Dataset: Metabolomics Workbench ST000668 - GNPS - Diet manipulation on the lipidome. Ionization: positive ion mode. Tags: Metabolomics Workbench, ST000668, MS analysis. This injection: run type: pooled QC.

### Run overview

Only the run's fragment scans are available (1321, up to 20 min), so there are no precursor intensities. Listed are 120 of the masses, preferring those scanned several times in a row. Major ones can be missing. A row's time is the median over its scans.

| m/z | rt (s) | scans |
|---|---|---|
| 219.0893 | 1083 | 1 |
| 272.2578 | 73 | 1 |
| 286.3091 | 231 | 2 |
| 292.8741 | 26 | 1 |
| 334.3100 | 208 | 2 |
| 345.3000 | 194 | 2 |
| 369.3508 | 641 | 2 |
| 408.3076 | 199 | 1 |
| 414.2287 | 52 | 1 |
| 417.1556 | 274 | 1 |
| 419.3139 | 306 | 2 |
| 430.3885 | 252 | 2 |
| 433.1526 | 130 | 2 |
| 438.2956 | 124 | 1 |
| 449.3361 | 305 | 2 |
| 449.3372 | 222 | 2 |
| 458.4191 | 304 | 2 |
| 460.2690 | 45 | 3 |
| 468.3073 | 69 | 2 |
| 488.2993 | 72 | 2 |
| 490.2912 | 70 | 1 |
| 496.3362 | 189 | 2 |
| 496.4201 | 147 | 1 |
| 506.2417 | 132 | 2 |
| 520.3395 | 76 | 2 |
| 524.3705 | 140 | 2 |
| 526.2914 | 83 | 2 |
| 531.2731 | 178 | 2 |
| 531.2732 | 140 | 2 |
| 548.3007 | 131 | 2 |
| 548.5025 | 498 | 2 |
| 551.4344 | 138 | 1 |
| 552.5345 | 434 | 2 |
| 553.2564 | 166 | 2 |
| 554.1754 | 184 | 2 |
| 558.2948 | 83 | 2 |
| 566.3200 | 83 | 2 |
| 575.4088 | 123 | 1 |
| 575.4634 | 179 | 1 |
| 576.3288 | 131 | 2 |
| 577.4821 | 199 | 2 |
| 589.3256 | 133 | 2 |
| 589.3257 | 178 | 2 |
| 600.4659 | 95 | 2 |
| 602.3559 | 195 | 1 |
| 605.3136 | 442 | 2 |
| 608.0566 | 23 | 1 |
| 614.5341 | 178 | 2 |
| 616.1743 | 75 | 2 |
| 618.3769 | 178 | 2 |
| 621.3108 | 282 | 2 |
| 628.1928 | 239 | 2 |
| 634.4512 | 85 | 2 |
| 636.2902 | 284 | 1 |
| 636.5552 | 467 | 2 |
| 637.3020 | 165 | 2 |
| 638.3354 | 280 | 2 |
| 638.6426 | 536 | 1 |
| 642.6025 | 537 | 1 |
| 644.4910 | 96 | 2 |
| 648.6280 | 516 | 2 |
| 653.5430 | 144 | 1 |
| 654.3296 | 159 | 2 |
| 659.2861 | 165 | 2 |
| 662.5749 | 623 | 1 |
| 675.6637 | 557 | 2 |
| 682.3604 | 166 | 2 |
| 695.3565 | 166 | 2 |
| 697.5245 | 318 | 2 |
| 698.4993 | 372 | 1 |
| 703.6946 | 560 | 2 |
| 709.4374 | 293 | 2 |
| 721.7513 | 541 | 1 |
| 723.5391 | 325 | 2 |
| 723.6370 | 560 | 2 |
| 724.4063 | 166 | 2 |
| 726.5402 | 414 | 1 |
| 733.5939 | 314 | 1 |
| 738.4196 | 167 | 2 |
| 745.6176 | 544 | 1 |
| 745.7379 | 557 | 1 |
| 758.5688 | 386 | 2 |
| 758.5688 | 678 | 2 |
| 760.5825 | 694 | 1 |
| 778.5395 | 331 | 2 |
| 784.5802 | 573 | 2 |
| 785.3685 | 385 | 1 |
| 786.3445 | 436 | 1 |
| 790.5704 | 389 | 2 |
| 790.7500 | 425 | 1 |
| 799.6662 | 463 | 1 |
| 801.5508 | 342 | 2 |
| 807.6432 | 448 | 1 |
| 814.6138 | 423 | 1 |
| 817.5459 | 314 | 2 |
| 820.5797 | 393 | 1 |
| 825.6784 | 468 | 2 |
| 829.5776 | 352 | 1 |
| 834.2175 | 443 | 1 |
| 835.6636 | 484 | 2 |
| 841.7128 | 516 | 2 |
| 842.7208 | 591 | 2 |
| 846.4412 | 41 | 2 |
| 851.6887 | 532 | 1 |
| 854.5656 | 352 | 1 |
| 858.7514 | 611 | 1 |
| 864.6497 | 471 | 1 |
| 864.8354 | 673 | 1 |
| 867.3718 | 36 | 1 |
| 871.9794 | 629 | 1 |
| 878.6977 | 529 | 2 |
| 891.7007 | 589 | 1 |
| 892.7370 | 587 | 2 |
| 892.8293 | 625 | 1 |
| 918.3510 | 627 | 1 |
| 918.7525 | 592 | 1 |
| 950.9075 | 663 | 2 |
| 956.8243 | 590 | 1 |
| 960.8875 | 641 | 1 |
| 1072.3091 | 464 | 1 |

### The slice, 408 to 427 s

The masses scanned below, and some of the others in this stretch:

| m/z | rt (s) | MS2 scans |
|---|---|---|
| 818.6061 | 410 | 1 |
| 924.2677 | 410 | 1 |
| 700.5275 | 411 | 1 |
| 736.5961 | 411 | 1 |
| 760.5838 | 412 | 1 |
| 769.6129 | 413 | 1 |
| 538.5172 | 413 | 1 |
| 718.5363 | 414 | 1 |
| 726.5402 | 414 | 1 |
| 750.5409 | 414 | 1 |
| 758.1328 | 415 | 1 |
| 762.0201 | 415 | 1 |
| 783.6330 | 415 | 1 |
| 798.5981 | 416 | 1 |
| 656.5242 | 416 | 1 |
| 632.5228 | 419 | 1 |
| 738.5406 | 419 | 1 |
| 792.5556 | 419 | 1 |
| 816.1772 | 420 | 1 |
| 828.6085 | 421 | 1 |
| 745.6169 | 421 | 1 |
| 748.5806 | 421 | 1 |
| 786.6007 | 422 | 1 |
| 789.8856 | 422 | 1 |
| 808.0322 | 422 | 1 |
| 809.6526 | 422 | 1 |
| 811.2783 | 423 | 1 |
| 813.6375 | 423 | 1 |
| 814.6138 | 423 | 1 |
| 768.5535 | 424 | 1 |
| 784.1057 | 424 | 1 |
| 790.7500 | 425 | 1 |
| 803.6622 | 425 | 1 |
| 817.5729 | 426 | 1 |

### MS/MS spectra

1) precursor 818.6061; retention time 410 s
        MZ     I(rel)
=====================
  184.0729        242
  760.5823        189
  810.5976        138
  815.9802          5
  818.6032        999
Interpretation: Best ion formula, uncertain: C48H85NO7P+. A better scan would help confirm this.

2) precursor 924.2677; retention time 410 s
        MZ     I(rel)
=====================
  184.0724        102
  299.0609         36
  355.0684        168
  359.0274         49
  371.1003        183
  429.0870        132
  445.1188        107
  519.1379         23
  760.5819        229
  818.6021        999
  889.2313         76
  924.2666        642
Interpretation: Likely siloxane background ion. A better scan would help confirm this.

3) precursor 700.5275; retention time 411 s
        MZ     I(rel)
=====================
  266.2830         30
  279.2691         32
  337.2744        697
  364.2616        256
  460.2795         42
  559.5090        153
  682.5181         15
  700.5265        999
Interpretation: The ion is C39H75NO7P+. Likely class: Glycerophospholipids.
Peaks:
  700.5265 = C39H75NO7P+ precursor
  559.5090 = C37H67O3+
  460.2795 = C23H43NO6P+
  337.2744 = C21H37O3+
  279.2691 = C19H35O+
  266.2830 = C18H36N+

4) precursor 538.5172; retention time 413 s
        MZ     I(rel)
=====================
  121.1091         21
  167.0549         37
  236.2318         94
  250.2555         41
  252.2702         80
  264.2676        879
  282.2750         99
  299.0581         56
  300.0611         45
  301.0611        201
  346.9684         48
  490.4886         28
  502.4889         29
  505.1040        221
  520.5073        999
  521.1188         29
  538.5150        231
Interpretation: A weak lead: Cer 34:1;O2, C34H67NO3, [M+H]+. A better scan would help confirm this.
Peaks:
  538.5150 = C34H68NO3+ precursor
  520.5073 = C34H66NO2+
  264.2676 = C18H34N+
  252.2702 = C17H34N+

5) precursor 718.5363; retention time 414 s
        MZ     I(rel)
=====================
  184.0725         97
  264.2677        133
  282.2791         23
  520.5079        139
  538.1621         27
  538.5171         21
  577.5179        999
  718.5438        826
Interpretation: The ion is best explained as C39H77NO8P+.
Peaks:
  718.5438 = C39H77NO8P+ precursor
  577.5179 = C37H69O4+
  520.5079 = C34H66NO2+
  264.2677 = C18H34N+
  184.0725 = C5H15NO4P+

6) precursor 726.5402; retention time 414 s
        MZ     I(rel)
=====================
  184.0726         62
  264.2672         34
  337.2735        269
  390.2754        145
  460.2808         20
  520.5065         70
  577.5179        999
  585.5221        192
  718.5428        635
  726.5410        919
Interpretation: The ion is C41H77NO7P+. Likely class: Glycerophospholipids.
Peaks:
  726.5410 = C41H77NO7P+ precursor
  585.5221 = C39H69O3+
  577.5179 = C37H69O4+
  520.5065 = C34H66NO2+
  390.2754 = C20H41NO4P+
  337.2735 = C21H37O3+
  184.0726 = C5H15NO4P+

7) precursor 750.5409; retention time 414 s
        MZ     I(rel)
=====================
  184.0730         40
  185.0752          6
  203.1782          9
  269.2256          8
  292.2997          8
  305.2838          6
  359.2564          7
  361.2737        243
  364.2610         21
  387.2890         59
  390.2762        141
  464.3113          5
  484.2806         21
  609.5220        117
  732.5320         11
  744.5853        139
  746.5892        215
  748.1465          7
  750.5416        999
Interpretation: The ion is C43H77NO7P+. Likely class: Glycerophospholipids.
Peaks:
  750.5416 = C43H77NO7P+ precursor
  732.5320 = C43H75NO6P+
  484.2806 = C25H43NO6P+
  387.2890 = C25H39O3+
  361.2737 = C23H37O3+
  184.0730 = C5H15NO4P+

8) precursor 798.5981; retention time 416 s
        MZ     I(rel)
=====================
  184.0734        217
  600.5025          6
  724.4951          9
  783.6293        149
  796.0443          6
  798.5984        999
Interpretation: Best ion formula, uncertain: C45H85NO8P+. Likely class: Glycerophospholipids.
Peaks:
  798.5984 = C45H85NO8P+ precursor
  184.0734 = C5H15NO4P+

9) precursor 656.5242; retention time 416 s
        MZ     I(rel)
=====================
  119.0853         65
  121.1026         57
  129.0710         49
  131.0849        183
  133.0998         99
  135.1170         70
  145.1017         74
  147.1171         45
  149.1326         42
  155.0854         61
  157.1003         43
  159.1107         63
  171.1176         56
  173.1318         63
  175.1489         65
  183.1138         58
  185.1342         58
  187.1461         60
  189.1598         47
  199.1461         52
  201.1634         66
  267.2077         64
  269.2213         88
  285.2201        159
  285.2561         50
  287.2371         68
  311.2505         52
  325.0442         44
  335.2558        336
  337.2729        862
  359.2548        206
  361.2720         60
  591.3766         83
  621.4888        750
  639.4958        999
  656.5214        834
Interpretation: DG 38:7, C41H66O5, [M+NH4]+; diacylglycerol by its class-specific fragments.
Peaks:
  656.5214 = C41H70NO5+ precursor
  639.4958 = C41H67O5+
  621.4888 = C41H65O4+
  361.2720 = C23H37O3+
  337.2729 = C21H37O3+
  335.2558 = C21H35O3+
  287.2371 = C20H31O+
  285.2561 = C21H33+
  285.2201 = C20H29O+
  201.1634 = C15H21+
  175.1489 = C13H19+
  173.1318 = C13H17+
  171.1176 = C13H15+
  157.1003 = C12H13+
  155.0854 = C12H11+
  149.1326 = C11H17+
  147.1171 = C11H15+
  145.1017 = C11H13+
  135.1170 = C10H15+
  131.0849 = C10H11+
  119.0853 = C9H11+

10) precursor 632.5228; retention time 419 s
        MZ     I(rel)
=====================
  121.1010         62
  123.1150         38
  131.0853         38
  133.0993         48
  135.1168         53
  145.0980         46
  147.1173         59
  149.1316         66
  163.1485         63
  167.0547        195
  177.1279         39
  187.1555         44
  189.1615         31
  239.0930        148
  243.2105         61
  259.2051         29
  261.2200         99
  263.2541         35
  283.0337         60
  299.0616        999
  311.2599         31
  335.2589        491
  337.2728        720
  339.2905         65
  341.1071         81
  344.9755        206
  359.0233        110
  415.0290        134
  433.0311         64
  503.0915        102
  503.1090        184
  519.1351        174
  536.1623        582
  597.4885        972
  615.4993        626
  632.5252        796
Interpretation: Lipid: DG 18:2_18:3 (C39H66O5, [M+NH4]+). Double-bond positions are not determined.
Peaks:
  632.5252 = C39H70NO5+ precursor
  615.4993 = C39H67O5+
  597.4885 = C39H65O4+
  339.2905 = C21H39O3+
  337.2728 = C21H37O3+
  335.2589 = C21H35O3+
  261.2200 = C18H29O+
  243.2105 = C18H27+
  163.1485 = C12H19+
  149.1316 = C11H17+
  147.1173 = C11H15+
  135.1168 = C10H15+
  121.1010 = C9H13+

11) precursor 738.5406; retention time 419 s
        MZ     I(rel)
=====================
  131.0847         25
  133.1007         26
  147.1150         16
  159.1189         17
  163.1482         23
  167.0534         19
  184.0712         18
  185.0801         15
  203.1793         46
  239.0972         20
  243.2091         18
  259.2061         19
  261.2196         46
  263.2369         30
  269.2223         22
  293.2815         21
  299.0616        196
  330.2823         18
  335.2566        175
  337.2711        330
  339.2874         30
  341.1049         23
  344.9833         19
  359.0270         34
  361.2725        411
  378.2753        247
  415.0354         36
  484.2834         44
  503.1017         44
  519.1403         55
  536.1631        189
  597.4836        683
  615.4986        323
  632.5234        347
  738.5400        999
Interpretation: Best ion formula, uncertain: C42H77NO7P+. Likely class: Glycerophospholipids.
Peaks:
  738.5400 = C42H77NO7P+ precursor
  484.2834 = C25H43NO6P+
  378.2753 = C19H41NO4P+
  361.2725 = C23H37O3+
  339.2874 = C21H39O3+
  337.2711 = C21H37O3+
  335.2566 = C21H35O3+
  263.2369 = C18H31O+
  261.2196 = C18H29O+
  203.1793 = C15H23+

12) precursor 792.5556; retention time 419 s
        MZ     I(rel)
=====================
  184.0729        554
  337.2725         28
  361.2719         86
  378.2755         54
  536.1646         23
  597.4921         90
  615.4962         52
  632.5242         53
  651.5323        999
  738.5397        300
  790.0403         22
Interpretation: Best ion formula, uncertain: C45H79NO8P+. A better scan would help confirm this.

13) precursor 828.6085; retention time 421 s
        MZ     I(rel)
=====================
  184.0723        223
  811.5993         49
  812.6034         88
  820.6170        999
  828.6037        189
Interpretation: Best ion formula, uncertain: C46H87NO9P+. A better scan would help confirm this. Some main peaks are unassigned, so the spectrum may be mixed.

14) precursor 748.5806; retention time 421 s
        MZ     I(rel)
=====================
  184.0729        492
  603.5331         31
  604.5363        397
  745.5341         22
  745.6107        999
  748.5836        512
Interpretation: The ion is C41H83NO8P+.

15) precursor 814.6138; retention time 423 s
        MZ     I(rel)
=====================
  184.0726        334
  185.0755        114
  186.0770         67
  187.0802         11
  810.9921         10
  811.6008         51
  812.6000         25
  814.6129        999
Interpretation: Best ion formula, uncertain: C45H86N2O8P+.

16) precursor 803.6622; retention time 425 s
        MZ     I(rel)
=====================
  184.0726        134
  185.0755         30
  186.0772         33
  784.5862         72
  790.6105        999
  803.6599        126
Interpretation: Best ion formula, uncertain: C45H92N2O7P+. Some main peaks are unassigned, so the spectrum may be mixed.

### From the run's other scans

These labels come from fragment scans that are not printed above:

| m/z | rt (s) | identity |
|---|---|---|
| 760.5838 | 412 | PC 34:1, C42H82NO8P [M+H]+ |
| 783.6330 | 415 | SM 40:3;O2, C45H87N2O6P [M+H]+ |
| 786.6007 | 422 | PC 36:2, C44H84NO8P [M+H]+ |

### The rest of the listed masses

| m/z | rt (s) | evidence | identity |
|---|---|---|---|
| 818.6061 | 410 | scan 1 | tentatively C48H85NO7P+ |
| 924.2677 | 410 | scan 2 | probably a siloxane background ion |
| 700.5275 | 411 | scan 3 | C39H75NO7P+ |
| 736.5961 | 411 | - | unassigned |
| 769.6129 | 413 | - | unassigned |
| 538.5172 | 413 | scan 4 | tentatively Cer 34:1;O2, C34H67NO3 [M+H]+ |
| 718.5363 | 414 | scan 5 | C39H77NO8P+ |
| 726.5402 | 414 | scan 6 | C41H77NO7P+ |
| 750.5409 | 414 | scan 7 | C43H77NO7P+ |
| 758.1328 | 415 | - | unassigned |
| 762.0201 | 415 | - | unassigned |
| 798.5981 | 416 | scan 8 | tentatively C45H85NO8P+ |
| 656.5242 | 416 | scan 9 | DG 38:7, C41H66O5 [M+NH4]+ |
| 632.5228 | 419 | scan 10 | DG 18:2_18:3, C39H66O5 [M+NH4]+ |
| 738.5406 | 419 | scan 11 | tentatively C42H77NO7P+ |
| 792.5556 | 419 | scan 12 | tentatively C45H79NO8P+ |
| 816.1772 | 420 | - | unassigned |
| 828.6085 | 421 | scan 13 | tentatively C46H87NO9P+ (the spectrum may be mixed) |
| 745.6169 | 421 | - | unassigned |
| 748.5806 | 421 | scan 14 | probably C41H83NO8P+ |
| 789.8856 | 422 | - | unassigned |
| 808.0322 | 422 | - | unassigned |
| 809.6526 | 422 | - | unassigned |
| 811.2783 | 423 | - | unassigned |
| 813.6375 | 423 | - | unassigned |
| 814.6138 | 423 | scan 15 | perhaps an isotope peak of C45H86N2O8P+ |
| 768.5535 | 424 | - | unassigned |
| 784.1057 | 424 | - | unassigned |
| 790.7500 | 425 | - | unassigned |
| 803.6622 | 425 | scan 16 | tentatively C45H92N2O7P+ (the spectrum may be mixed) |
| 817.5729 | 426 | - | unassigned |